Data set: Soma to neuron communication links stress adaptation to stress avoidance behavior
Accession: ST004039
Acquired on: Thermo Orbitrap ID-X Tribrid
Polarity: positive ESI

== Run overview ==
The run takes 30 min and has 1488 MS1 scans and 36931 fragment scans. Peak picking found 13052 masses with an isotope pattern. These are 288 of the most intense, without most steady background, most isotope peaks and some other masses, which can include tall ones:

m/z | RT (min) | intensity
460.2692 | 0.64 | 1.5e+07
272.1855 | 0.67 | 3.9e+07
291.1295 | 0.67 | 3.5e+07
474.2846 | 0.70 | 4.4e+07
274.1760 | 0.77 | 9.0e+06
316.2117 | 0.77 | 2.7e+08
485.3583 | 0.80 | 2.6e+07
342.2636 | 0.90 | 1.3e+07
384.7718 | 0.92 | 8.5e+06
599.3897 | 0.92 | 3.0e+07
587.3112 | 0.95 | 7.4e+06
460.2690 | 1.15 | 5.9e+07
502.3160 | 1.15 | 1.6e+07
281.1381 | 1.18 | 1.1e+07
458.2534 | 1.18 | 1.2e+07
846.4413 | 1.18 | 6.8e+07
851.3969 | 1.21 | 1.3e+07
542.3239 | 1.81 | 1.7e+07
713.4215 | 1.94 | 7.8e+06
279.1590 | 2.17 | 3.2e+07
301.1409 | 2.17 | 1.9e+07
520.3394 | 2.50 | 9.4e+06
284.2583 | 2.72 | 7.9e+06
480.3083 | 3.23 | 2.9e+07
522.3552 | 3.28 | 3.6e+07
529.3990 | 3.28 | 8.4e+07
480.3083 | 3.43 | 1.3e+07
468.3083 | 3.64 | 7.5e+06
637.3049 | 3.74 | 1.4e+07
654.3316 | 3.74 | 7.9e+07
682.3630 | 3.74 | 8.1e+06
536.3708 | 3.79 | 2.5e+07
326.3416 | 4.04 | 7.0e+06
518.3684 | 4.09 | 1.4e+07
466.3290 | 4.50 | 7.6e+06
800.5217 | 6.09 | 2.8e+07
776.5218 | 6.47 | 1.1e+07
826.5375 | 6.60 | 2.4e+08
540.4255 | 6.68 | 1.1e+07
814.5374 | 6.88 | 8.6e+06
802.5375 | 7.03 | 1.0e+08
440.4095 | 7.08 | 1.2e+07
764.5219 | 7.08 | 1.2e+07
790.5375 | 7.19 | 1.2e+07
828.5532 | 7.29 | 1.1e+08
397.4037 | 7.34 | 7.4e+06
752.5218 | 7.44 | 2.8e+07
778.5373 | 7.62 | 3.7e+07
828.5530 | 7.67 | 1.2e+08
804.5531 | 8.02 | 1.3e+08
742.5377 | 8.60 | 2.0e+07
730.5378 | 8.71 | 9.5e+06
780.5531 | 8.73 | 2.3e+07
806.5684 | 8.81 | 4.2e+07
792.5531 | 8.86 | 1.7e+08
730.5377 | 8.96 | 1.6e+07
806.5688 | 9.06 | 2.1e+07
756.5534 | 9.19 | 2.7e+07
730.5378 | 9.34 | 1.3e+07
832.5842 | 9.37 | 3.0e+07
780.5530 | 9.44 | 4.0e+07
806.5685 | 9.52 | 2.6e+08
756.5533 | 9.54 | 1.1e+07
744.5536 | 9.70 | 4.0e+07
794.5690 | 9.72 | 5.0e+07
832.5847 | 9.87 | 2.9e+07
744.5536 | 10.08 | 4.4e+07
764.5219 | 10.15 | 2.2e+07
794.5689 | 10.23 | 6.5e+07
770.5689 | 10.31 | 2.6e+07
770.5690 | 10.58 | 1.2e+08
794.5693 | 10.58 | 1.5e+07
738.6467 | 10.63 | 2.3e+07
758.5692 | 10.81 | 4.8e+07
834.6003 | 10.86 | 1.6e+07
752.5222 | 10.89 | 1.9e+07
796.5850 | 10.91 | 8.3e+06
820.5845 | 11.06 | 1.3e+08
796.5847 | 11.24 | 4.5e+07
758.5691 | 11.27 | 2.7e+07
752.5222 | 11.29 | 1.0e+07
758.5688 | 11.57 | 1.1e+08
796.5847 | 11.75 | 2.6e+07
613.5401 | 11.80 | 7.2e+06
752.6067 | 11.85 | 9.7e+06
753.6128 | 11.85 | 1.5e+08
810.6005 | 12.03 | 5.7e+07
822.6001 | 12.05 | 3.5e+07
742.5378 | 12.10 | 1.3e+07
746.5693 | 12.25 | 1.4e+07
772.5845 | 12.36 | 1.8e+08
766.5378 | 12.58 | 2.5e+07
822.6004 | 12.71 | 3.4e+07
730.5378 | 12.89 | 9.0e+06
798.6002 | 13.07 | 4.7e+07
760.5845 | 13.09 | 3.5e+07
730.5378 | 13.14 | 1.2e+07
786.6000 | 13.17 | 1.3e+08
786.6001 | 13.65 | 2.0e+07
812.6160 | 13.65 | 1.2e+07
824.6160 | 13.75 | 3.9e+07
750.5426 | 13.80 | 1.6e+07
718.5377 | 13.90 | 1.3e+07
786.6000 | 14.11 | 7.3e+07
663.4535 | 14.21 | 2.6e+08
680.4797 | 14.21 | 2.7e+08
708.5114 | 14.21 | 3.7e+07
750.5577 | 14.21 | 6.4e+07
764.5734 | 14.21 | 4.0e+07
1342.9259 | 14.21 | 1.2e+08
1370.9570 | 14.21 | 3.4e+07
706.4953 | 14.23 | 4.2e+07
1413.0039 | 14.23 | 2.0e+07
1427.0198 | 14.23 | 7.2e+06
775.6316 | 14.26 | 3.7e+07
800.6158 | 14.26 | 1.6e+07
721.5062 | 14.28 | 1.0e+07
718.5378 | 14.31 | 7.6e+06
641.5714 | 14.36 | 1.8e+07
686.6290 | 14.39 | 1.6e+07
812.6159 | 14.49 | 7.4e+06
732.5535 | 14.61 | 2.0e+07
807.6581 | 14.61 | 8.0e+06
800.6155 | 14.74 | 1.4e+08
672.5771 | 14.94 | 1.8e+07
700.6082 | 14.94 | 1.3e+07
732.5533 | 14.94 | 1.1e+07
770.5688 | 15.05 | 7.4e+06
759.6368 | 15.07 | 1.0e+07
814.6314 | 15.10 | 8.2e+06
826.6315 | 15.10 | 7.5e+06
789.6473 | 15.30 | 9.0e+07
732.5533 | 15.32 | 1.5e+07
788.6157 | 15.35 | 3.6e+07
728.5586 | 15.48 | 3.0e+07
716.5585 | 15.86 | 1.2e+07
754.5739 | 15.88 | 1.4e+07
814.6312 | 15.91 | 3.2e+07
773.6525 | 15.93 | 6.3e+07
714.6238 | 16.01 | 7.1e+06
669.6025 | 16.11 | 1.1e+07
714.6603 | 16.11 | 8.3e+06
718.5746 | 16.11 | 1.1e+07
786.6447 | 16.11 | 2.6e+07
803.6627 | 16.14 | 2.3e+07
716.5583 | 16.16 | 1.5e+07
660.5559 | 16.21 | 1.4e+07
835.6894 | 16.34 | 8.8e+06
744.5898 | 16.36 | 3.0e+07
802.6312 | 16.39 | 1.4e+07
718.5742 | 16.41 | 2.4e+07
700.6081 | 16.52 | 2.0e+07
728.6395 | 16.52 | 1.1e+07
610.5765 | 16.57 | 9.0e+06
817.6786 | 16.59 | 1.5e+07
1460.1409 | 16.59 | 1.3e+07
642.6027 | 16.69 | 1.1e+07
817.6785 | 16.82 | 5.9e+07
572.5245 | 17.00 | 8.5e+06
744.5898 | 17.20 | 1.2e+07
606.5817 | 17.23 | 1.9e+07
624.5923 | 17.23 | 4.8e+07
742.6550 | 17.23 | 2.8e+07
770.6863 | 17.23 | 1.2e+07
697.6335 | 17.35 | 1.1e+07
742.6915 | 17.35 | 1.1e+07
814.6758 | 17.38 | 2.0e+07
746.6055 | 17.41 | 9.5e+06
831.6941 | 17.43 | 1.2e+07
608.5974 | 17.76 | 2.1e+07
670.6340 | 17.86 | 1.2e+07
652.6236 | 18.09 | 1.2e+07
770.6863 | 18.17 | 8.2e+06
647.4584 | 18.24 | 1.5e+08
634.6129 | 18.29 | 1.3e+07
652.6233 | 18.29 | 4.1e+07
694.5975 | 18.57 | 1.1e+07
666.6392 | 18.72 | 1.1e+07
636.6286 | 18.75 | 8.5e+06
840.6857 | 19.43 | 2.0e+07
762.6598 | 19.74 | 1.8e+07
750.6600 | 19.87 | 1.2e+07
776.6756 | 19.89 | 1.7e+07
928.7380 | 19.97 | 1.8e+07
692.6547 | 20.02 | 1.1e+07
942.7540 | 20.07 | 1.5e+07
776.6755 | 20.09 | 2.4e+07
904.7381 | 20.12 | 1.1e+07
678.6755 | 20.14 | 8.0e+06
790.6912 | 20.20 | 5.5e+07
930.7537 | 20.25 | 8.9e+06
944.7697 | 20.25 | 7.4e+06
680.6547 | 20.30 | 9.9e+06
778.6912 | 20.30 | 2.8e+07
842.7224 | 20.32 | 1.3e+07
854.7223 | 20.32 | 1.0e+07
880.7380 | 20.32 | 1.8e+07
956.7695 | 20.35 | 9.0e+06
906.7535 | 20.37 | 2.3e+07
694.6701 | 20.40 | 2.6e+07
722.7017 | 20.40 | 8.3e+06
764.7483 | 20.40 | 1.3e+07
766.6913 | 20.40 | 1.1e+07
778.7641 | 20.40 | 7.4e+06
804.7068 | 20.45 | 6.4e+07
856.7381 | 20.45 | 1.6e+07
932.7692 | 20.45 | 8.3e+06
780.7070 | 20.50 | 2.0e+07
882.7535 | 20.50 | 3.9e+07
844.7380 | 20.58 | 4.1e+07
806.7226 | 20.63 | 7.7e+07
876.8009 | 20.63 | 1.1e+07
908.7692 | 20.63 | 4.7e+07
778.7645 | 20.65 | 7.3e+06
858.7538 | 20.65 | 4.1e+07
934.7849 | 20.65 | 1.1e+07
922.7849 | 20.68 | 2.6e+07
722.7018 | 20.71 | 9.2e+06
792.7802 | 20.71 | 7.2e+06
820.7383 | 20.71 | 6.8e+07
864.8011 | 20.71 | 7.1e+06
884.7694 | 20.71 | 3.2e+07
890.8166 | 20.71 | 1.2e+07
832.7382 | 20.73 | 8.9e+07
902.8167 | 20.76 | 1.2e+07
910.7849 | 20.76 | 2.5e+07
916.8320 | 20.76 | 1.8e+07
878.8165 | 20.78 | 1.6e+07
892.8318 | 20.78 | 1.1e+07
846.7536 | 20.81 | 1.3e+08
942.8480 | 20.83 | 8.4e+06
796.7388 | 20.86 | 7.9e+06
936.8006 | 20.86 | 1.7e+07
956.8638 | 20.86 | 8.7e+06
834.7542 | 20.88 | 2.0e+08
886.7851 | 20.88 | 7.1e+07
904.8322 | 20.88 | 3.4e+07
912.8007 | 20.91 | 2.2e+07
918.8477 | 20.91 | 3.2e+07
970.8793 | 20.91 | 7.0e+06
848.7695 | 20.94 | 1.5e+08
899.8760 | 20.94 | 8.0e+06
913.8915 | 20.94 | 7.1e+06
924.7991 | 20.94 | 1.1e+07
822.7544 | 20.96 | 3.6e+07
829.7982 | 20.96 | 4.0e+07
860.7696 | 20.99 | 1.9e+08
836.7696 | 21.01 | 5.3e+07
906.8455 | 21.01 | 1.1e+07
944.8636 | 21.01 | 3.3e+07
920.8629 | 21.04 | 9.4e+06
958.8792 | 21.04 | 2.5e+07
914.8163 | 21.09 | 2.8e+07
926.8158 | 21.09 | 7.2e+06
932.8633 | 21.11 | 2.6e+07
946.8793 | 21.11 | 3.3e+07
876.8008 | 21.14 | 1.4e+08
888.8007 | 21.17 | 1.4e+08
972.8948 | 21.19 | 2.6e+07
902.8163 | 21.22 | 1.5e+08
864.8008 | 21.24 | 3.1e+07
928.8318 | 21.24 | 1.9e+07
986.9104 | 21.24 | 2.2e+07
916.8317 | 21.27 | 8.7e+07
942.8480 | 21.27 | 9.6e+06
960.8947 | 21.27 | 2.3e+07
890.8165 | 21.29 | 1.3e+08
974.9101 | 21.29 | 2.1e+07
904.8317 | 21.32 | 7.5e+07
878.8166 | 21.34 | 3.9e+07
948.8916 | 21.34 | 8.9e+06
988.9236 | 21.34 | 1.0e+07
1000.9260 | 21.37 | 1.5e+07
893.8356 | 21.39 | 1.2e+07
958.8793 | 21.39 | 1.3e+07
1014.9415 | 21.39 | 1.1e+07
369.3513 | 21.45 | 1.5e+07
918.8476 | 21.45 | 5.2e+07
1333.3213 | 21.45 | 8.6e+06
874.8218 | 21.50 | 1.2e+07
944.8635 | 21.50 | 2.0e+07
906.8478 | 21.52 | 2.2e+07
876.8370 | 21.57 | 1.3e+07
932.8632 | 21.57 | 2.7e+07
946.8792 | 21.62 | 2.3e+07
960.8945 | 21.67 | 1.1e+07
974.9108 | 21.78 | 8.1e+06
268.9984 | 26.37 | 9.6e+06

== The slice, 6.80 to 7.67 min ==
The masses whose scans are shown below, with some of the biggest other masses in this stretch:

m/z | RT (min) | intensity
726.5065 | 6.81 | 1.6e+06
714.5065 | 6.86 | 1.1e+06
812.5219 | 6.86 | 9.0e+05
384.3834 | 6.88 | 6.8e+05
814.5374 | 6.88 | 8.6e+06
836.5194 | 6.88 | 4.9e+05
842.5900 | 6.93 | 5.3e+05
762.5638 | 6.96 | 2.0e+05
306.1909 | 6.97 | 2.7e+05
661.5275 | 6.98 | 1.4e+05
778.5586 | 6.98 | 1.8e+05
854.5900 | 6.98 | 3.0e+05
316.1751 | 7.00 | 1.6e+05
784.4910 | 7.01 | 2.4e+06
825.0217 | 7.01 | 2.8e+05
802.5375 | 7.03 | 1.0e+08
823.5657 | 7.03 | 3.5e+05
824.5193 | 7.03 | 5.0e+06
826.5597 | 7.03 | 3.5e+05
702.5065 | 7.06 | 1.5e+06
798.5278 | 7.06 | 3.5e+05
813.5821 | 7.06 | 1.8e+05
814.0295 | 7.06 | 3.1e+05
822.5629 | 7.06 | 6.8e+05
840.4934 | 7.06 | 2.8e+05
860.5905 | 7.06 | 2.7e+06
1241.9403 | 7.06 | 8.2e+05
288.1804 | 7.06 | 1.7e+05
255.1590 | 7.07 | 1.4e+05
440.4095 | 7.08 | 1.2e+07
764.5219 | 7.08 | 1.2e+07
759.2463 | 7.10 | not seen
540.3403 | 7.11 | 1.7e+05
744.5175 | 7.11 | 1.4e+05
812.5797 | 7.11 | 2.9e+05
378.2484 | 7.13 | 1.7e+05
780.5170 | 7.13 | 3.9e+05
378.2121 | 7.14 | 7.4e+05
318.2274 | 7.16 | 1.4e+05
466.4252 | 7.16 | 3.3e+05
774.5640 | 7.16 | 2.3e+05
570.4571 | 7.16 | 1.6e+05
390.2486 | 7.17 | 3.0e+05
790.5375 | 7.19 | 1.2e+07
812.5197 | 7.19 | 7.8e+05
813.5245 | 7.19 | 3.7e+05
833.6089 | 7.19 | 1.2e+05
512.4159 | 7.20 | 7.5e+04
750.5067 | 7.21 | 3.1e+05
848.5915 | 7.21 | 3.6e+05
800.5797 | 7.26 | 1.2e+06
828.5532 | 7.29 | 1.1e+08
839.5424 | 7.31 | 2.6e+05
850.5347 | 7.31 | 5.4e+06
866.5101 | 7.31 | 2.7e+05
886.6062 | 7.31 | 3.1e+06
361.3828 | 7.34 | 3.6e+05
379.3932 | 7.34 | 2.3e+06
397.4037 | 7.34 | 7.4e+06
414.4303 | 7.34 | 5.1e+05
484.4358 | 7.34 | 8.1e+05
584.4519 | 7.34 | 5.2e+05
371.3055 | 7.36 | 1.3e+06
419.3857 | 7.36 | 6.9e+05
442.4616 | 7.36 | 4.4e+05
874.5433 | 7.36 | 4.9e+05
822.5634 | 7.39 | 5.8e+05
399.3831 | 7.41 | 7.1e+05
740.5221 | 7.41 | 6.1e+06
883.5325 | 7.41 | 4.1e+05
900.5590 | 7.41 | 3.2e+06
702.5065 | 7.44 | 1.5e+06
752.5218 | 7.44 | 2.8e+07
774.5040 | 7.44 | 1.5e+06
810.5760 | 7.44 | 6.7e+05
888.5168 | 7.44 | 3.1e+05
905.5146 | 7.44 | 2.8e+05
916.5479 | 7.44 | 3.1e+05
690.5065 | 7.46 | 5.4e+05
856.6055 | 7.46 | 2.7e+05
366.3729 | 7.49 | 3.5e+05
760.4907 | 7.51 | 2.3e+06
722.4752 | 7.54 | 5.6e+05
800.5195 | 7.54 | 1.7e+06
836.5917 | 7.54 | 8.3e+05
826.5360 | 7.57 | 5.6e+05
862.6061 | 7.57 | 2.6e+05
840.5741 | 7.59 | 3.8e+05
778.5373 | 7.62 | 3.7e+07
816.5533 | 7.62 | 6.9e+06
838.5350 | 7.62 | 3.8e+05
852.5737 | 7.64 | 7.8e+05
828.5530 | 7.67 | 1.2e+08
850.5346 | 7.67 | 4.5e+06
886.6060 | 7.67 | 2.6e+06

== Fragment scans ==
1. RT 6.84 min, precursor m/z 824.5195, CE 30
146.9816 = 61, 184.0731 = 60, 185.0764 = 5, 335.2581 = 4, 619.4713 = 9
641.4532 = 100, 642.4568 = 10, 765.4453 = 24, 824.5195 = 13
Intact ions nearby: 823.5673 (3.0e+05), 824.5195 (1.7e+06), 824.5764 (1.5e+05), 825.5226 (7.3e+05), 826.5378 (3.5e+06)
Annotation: Likely formula C46H76NO8P ([M+Na]+, ion C46H76NNaO8P+). Likely class: Glycerophospholipids.
Peaks: 824.5195 = C46H76NNaO8P+ precursor; 765.4453 = C43H67NaO8P+; 619.4713 = C41H63O4+; 335.2581 = C21H35O3+; 146.9816 = C2H5NaO4P+

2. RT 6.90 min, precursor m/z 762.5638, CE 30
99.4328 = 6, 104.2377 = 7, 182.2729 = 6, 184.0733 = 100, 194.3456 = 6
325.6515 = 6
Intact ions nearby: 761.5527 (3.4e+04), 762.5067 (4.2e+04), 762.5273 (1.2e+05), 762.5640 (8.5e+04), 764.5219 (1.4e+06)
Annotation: Likely formula C41H80NO9P ([M+H]+, ion C41H81NO9P+). A better scan would help confirm this. The spectrum may be mixed.
Peaks: 184.0733 = C5H15NO4P+

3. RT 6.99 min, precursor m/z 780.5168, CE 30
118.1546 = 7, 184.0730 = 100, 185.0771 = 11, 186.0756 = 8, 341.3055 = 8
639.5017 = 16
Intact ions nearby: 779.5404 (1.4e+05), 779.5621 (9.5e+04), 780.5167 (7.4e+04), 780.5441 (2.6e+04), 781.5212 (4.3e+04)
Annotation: Ion formula probably C41H76NNaO9P+. Another ion of the same compound would help confirm this.

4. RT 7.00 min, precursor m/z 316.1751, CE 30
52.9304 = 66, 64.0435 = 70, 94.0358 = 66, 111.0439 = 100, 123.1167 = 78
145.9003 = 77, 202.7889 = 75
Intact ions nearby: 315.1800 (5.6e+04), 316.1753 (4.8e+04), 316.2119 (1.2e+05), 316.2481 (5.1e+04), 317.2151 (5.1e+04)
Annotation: Ion formula probably C15H26NO6+. A better scan would help confirm this. Some main peaks are unassigned, so the spectrum may be mixed. The spectrum may be mixed.

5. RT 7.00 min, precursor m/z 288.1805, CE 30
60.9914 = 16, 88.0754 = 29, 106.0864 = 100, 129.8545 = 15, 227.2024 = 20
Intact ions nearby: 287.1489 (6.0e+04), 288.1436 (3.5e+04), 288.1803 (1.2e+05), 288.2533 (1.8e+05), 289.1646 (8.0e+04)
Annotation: Composition C14H26NO5+; not identified further. A better scan would help confirm this. The spectrum may be mixed.
Peaks: 106.0864 = C4H12NO2+; 88.0754 = C4H10NO+; 60.9914 = CHO3+

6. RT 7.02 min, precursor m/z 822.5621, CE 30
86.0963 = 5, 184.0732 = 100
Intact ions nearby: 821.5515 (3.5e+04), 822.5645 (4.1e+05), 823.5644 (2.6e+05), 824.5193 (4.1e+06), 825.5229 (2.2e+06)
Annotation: Ion formula probably C44H82NNaO9P+. Likely class: Glycerophospholipids. Another ion of the same compound would help confirm this.
Peaks: 86.0963 = C5H12N+

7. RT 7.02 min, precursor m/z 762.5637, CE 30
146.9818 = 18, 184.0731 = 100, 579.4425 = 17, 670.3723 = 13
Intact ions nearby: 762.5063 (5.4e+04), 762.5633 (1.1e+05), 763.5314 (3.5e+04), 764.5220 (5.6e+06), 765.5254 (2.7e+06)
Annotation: Likely the lipid PS O-35:1 (C41H80NO9P, [M+H]+). A better scan would help confirm this.
Peaks: 184.0731 = C5H15NO4P+

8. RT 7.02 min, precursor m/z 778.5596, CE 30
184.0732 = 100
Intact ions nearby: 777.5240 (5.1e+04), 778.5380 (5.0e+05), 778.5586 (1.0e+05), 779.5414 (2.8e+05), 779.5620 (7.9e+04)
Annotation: Likely formula C41H80NO10P ([M+H]+, ion C41H81NO10P+). Likely class: Glycerophospholipids. The spectrum may be mixed.
Peaks: 184.0732 = C5H15NO4P+

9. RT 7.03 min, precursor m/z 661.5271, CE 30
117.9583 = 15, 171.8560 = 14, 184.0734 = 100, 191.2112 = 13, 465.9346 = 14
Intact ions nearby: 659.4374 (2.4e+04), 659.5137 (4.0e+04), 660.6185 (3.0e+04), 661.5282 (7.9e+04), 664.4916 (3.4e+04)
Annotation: [M+H]+ of SM 31:1;O2, C36H73N2O6P (rule-based lipid annotation).
Peaks: 184.0734 = C5H15NO4P+

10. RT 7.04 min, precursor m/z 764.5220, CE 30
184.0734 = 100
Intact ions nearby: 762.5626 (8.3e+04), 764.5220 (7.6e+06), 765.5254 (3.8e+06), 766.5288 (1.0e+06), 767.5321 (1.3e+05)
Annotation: Ion formula probably C43H75NO8P+.
Peaks: 184.0734 = C5H15NO4P+

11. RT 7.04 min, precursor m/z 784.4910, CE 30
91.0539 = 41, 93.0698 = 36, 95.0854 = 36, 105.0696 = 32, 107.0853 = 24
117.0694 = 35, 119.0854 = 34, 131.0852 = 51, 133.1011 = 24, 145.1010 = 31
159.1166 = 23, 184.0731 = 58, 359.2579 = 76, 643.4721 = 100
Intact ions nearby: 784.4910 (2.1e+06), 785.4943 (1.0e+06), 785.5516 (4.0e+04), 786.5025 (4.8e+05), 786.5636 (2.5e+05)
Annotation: Composition C45H71NO8P+; not identified further. Likely class: Glycerophospholipids.
Peaks: 643.4721 = C43H63O4+; 359.2579 = C23H35O3+; 184.0731 = C5H15NO4P+; 159.1166 = C12H15+; 145.1010 = C11H13+; 133.1011 = C10H13+; 131.0852 = C10H11+; 119.0854 = C9H11+; 117.0694 = C9H9+; 107.0853 = C8H11+; 105.0696 = C8H9+; 95.0854 = C7H11+; 93.0698 = C7H9+; 91.0539 = C7H7+

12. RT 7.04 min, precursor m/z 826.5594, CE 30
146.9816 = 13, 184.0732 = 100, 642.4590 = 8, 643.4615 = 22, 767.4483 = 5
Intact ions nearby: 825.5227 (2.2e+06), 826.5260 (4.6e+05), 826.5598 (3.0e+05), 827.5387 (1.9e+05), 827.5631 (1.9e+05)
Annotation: Composition C45H81NO10P+; not identified further. Likely class: Glycerophospholipids.
Peaks: 184.0732 = C5H15NO4P+
Chance of each structure for C45H80NO10P [M+H]+: CCCCCCCCCCCCCCCCC(=O)OC(COC(=O)CCCC=CCC1C=CC(=O)C1C=CC(O)CCCCC)COP(=O)([O-])OCC[N+](C)(C)C (0.11); CCCCCCCCCCCCCCCCC(=O)OCC(COP(=O)([O-])OCC[N+](C)(C)C)OC(=O)CCCC=CCC1C=CC(=O)C1C=CC(O)CCCCC (0.07); something else (0.82)

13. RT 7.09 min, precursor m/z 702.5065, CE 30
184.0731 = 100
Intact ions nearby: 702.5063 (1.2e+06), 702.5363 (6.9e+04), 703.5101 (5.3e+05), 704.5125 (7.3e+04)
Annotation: Likely formula C38H72NO8P ([M+H]+, ion C38H73NO8P+). Likely class: Glycerophospholipids.
Peaks: 184.0731 = C5H15NO4P+

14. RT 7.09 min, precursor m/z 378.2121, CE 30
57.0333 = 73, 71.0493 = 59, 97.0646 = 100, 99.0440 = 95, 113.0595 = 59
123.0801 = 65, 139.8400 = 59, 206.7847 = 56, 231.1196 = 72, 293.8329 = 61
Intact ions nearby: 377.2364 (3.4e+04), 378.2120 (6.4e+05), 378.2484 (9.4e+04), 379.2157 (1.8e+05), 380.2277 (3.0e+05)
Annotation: Likely formula C17H28O8 ([M+NH4]+, ion C17H32NO8+). A better scan would help confirm this.
Peaks: 123.0801 = C8H11O+; 113.0595 = C6H9O2+; 99.0440 = C5H7O2+; 97.0646 = C6H9O+; 71.0493 = C4H7O+; 57.0333 = C3H5O+
Chance of each structure for C17H28O8 [M+NH4]+: C(OCC(COCC1CO1)(COCC1CO1)COCC1CO1)C1CO1 (0.34); CCC(=O)OCC(COC(=O)CC)(COC(=O)CC)COC(=O)CC (0.05); something else (0.61)

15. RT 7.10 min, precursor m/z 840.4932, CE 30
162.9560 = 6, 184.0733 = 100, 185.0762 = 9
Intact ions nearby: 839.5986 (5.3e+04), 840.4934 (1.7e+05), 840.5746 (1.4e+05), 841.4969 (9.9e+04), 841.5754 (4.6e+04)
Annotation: This mass peaks at the same time as that of scan 1, and the two masses fit one molecule, C46H76NO8P, as [M+Na]+ there and [M+K]+ here. That would make the ion C46H76KNO8P+.
Peaks: 162.9560 = C2H5KO4P+

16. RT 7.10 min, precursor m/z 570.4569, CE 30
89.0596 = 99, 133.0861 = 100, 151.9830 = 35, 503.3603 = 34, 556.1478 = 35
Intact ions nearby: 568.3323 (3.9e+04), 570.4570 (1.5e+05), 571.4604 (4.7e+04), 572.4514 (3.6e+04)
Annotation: Likely formula C29H60O9 ([M+NH4]+, ion C29H64NO9+). Likely class: Organooxygen compounds. A better scan would help confirm this.
Peaks: 133.0861 = C6H13O3+; 89.0596 = C4H9O2+
Chance of each structure for C29H60O9 [M+NH4]+: CCCCCCCCCCCCCOCCOCCOCCOCCOCCOCCOCCOCCO (0.29); CC(C)CCCCCCCCCCOCCOCCOCCOCCOCCOCCOCCOCCO (0.04); CCCCCCCCCCCCOCC(C)OCCOCCOCCOCCOCCOCCOCCO (0.03); something else (0.64)

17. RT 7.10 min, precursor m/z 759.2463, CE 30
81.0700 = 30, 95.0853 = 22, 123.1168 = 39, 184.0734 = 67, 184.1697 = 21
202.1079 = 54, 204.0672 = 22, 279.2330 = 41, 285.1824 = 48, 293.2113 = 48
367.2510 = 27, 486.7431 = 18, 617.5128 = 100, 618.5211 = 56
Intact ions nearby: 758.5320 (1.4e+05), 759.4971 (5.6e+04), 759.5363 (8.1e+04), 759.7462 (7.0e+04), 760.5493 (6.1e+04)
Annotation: Low-mass fragments fit 123.1168 C9H15+, 95.0853 C7H11+, 81.0700 C6H9+. No formula scored well. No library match.

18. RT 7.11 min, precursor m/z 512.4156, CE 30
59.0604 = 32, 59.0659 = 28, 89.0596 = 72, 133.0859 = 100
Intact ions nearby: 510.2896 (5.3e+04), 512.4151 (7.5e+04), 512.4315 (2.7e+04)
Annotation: [M+NH4]+ of C26H54O8; a weak lead is Dodecylheptaglycol, CCCCCCCCCCCCOCCOCCOCCOCCOCCOCCOCCO or something close to it. Likely class: Organooxygen compounds.
Peaks: 133.0859 = C6H13O3+; 89.0596 = C4H9O2+
Chance of each structure for C26H54O8 [M+NH4]+: Dodecylheptaglycol, CCCCCCCCCCCCOCCOCCOCCOCCOCCOCCOCCO (0.31); something else (0.69)

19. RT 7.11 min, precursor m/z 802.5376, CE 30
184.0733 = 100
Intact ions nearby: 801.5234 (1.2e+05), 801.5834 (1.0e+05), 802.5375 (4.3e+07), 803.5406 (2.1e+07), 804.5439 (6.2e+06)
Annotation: This mass peaks at the same time as that of scan 1, and the two masses fit one molecule, C46H76NO8P, as [M+Na]+ there and [M+H]+ here. So this ion is probably C46H77NO8P+.
Peaks: 184.0733 = C5H15NO4P+

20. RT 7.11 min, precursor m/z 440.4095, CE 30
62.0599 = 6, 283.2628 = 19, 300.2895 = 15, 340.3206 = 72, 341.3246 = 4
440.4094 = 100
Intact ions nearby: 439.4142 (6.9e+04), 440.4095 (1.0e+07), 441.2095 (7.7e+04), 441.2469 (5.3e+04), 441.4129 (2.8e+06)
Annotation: Likely formula C27H53NO3 ([M+H]+, ion C27H54NO3+). Likely class: Fatty Acyls.
Peaks: 440.4094 = C27H54NO3+ precursor; 340.3206 = C21H42NO2+; 300.2895 = C18H38NO2+; 283.2628 = C18H35O2+; 62.0599 = C2H8NO+
Chance of each structure for C27H53NO3 [M+H]+: CCCCCCCCCCCCCCCC(=O)OCCN1C(C)(C)CC(O)CC1(C)C (in silico) (0.20); something else (0.80)

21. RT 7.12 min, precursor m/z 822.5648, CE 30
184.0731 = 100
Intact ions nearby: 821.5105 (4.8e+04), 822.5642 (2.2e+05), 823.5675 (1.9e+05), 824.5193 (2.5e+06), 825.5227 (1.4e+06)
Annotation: Likely formula C46H80NO9P ([M+H]+, ion C46H81NO9P+). Likely class: Glycerophospholipids.
Peaks: 184.0731 = C5H15NO4P+

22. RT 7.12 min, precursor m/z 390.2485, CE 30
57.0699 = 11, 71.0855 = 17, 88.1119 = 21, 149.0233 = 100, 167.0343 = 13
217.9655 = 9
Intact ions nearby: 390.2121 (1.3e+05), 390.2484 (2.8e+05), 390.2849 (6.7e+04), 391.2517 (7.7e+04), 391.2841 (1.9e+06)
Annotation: Low-mass fragments fit 88.1119 C5H14N+, 71.0855 C5H11+, 57.0699 C4H9+. No formula scored well. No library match.

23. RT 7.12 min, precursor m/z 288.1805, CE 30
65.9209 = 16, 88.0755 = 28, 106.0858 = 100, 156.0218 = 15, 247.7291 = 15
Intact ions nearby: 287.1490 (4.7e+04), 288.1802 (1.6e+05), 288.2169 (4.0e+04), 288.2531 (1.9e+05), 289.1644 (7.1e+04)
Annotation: Ion formula probably C14H26NO5+. The spectrum may be mixed.
Peaks: 106.0858 = C4H12NO2+; 88.0755 = C4H10NO+

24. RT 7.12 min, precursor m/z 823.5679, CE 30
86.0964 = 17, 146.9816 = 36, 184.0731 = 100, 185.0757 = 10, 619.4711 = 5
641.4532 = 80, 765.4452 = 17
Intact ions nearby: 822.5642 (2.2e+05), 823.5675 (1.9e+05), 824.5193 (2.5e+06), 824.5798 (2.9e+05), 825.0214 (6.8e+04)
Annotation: A weak lead: PC 38:6;O, C46H80NO9P, [M+H]+. The selected precursor is its M+1 isotope peak.

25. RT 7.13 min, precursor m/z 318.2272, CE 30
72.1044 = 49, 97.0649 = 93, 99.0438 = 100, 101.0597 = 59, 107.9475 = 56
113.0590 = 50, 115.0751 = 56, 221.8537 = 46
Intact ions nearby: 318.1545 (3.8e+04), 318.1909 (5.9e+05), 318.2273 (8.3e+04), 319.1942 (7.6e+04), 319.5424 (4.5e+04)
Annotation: Ion formula probably C16H32NO5+. The spectrum may be mixed.
Peaks: 115.0751 = C6H11O2+; 113.0590 = C6H9O2+; 101.0597 = C5H9O2+; 99.0438 = C5H7O2+; 97.0649 = C6H9O+

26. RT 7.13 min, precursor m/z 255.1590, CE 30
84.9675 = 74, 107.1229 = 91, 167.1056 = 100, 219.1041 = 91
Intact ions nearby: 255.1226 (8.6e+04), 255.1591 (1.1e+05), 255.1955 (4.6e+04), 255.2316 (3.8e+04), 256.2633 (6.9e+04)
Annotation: Ion formula probably C14H23O4+. A better scan would help confirm this. Some main peaks are unassigned, so the spectrum may be mixed. The spectrum may be mixed.

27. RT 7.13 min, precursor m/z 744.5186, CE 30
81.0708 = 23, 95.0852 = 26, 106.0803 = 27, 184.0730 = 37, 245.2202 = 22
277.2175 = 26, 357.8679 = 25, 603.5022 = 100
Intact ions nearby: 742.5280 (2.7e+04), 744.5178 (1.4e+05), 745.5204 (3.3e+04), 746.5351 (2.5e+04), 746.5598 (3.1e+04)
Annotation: Ion formula probably C40H75NO9P+. A better scan would help confirm this.

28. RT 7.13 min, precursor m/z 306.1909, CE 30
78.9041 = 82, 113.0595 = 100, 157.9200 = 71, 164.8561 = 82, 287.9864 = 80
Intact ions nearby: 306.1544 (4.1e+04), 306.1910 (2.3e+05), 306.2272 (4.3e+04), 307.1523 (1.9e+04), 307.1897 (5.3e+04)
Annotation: Ion formula probably C14H28NO6+. A better scan would help confirm this. Some main peaks are unassigned, so the spectrum may be mixed.

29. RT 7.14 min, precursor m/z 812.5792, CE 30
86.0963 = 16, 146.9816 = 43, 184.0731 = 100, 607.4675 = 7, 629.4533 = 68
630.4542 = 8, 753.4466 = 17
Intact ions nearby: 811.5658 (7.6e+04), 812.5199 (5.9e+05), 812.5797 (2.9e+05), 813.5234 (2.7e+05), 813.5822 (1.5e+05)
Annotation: Ion formula probably C45H83NO9P+.
Peaks: 629.4533 = C35H66O7P+; 607.4675 = C33H68O7P+; 184.0731 = C5H15NO4P+; 86.0963 = C5H12N+

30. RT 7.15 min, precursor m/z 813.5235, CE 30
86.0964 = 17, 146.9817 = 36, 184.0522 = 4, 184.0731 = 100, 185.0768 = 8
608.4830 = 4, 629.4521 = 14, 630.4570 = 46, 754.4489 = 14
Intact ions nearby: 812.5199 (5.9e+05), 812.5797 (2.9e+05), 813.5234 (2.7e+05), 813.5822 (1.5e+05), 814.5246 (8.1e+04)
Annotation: Composition C45H76NNaO8P+; not identified further. Likely class: Glycerophospholipids. The selected precursor is its M+1 isotope peak.

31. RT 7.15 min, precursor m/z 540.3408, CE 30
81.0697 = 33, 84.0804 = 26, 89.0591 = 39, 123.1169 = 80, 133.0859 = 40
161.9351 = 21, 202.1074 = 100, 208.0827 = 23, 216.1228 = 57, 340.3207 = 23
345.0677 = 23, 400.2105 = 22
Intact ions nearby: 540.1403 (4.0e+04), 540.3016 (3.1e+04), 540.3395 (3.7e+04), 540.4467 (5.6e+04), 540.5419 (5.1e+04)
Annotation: Low-mass fragments fit 133.0859 C6H13O3+, 123.1169 C9H15+, 89.0591 C4H9O2+, 84.0804 C5H10N+, 81.0697 C6H9+. No formula scored well. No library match. The spectrum may be mixed.

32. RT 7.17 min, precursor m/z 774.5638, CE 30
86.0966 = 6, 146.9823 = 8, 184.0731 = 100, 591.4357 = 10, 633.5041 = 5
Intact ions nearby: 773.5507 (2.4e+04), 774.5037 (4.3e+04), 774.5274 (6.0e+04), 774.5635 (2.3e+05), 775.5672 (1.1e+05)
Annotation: Likely formula C42H80NO9P ([M+H]+, ion C42H81NO9P+). Likely class: Glycerophospholipids.
Peaks: 591.4357 = C32H64O7P+; 184.0731 = C5H15NO4P+; 86.0966 = C5H12N+

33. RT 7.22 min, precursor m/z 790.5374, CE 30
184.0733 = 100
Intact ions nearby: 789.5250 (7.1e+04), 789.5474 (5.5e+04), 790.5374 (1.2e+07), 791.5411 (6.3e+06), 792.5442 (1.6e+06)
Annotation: Ion formula probably C45H77NO8P+.
Peaks: 184.0733 = C5H15NO4P+

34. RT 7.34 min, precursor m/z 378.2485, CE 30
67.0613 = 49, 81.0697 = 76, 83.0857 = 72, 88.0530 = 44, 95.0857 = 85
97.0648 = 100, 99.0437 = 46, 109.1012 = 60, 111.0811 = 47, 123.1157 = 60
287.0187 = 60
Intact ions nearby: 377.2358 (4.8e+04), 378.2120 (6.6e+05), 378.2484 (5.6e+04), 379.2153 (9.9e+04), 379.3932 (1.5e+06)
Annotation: Ion formula probably C18H36NO7+. A better scan would help confirm this. The spectrum may be mixed.
Peaks: 123.1157 = C9H15+; 111.0811 = C7H11O+; 109.1012 = C8H13+; 99.0437 = C5H7O2+; 97.0648 = C6H9O+; 95.0857 = C7H11+; 83.0857 = C6H11+; 81.0697 = C6H9+

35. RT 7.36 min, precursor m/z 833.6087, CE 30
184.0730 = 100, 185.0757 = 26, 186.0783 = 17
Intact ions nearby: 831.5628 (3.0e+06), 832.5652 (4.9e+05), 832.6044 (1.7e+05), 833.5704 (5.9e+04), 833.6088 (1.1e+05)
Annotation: A weak lead: PS 39:1, C45H86NO10P, [M+H]+. The selected precursor is its M+1 isotope peak. The spectrum may be mixed.

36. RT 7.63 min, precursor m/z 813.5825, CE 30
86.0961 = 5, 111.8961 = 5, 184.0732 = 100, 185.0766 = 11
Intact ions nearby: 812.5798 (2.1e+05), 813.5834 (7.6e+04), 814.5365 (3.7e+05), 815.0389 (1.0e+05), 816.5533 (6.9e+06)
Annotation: Ion formula probably C45H83NO9P+.

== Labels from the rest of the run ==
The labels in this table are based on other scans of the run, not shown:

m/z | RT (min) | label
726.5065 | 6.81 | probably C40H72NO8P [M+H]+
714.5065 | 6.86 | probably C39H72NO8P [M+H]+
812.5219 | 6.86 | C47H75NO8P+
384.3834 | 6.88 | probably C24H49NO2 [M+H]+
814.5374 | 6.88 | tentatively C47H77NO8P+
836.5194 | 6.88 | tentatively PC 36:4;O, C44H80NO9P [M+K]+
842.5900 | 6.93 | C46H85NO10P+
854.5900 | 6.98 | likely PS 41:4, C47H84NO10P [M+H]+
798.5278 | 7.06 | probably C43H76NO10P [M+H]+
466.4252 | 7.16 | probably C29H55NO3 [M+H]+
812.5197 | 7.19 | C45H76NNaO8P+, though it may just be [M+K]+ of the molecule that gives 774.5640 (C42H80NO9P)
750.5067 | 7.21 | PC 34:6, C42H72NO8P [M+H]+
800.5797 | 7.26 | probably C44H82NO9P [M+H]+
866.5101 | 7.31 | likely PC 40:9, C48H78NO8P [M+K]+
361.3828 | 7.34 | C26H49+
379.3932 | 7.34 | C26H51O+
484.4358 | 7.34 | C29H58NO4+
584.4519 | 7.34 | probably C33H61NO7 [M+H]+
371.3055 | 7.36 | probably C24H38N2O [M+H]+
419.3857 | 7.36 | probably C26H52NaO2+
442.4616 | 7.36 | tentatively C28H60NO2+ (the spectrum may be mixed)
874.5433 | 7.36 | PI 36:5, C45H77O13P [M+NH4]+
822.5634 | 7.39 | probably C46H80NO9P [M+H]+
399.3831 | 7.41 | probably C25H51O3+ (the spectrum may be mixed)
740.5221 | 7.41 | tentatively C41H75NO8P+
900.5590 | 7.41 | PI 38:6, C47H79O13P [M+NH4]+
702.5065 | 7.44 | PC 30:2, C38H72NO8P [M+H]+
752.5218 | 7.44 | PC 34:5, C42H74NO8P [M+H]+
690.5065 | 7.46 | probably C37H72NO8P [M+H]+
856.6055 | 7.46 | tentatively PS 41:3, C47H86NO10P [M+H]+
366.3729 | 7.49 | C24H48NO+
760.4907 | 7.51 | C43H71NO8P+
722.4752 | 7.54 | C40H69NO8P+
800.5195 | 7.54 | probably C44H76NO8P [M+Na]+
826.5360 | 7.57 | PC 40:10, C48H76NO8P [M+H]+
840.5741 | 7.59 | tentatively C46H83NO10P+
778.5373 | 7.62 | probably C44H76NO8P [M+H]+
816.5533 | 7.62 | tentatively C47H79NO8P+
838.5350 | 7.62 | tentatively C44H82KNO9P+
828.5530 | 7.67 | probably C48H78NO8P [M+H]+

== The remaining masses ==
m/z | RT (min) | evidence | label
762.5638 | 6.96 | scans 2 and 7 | likely PS O-35:1, C41H80NO9P [M+H]+
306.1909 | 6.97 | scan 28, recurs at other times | tentatively C14H28NO6+ (the spectrum may be mixed) (perhaps background, or a peak's tail)
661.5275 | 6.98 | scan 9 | SM 31:1;O2, C36H73N2O6P [M+H]+
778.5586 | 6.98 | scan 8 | probably C41H80NO10P [M+H]+ (the spectrum may be mixed)
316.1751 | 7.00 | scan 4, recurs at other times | tentatively C15H26NO6+ (the spectrum may be mixed) (perhaps background, or a peak's tail)
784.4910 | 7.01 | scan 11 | C45H71NO8P+
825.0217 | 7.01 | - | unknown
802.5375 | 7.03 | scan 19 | probably C46H76NO8P [M+H]+
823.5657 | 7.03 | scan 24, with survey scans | probably an isotope peak of 822.5629
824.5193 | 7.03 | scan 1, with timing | probably [M+Na]+ of the molecule that gives 802.5375 (C46H76NO8P)
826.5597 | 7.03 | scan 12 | C45H81NO10P+
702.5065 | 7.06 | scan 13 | probably C38H72NO8P [M+H]+
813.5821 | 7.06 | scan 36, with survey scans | probably an isotope peak of 812.5797
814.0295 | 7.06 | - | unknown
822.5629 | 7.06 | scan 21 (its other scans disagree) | probably C46H80NO9P [M+H]+
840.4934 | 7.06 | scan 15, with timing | probably [M+K]+ of the molecule that gives 802.5375 (C46H76NO8P)
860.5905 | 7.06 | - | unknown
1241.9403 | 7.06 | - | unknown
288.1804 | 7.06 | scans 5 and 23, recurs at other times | probably C14H26NO5+ (the spectrum may be mixed) (perhaps background, or a peak's tail)
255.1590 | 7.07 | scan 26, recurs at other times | tentatively C14H23O4+ (the spectrum may be mixed) (perhaps background, or a peak's tail)
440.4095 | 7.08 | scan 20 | probably C27H53NO3 [M+H]+
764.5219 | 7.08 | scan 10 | tentatively C43H75NO8P+
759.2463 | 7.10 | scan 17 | unknown
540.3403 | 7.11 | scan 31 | unknown
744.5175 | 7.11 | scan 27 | tentatively C40H75NO9P+
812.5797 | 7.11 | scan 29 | tentatively C45H83NO9P+
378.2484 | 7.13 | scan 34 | tentatively C18H36NO7+ (the spectrum may be mixed)
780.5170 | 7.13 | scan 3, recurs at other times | tentatively C41H76NNaO9P+ (perhaps background, or a peak's tail)
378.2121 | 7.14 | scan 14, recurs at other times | probably C17H28O8 [M+NH4]+ (perhaps background, or a peak's tail)
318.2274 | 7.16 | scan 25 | tentatively C16H32NO5+ (the spectrum may be mixed)
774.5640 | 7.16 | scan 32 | probably C42H80NO9P [M+H]+
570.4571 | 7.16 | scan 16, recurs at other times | probably C29H60O9 [M+NH4]+ (perhaps background, or a peak's tail)
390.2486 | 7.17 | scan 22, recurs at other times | unknown (perhaps background, or a peak's tail)
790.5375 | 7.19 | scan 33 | tentatively C45H77NO8P+
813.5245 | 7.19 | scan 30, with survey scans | probably an isotope peak of 812.5197
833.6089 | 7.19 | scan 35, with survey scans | probably an isotope peak of 832.6052
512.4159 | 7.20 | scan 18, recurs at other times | tentatively Dodecylheptaglycol or an isomer, C26H54O8 [M+NH4]+, usually a lab contaminant (perhaps background, or a peak's tail)
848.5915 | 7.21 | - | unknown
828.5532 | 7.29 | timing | probably [M+H]+ of the molecule that gives 866.5101 (likely PC 40:9)
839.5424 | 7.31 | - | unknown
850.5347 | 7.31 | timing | probably [M+Na]+ of the molecule that gives 866.5101 (likely PC 40:9)
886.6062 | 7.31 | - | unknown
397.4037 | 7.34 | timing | probably [M+H]+ of the molecule that gives 419.3857 (C26H52O2)
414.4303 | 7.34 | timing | probably [M+NH4]+ of the molecule that gives 419.3857 (C26H52O2)
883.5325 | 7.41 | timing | probably [M+H]+ of the molecule that gives 900.5590 (PI 38:6)
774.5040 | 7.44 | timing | probably [M+Na]+ of the molecule that gives 752.5218 (PC 34:5)
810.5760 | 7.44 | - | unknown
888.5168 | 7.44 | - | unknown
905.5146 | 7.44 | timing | probably [M+Na]+ of the molecule that gives 900.5590 (PI 38:6)
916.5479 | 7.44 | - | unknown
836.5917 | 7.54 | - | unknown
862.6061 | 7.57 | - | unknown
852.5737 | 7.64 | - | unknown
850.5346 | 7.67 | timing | probably [M+Na]+ of the molecule that gives 828.5530 (C48H78NO8P)
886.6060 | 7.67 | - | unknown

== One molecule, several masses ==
- At 7.03 min, 3 masses probably come from one molecule, C46H76NO8P: 802.5375 [M+H]+, 824.5193 [M+Na]+ and 840.4934 [M+K]+.
- At 7.31 min, 3 masses probably come from one molecule, likely PC 40:9 (C48H78NO8P): 866.5101 [M+K]+, 828.5532 [M+H]+ and 850.5347 [M+Na]+.
- At 7.36 min, 3 masses probably come from one molecule, C26H52O2: 419.3857 [M+Na]+, 397.4037 [M+H]+ and 414.4303 [M+NH4]+.
- At 7.41 min, 3 masses probably come from one molecule, PI 38:6 (C47H79O13P): 900.5590 [M+NH4]+, 883.5325 [M+H]+ and 905.5146 [M+Na]+.
- At 7.44 min, 2 masses probably come from one molecule, PC 34:5 (C42H74NO8P): 752.5218 [M+H]+ and 774.5040 [M+Na]+.
- At 7.67 min, 2 masses probably come from one molecule, C48H78NO8P: 828.5530 [M+H]+ and 850.5346 [M+Na]+.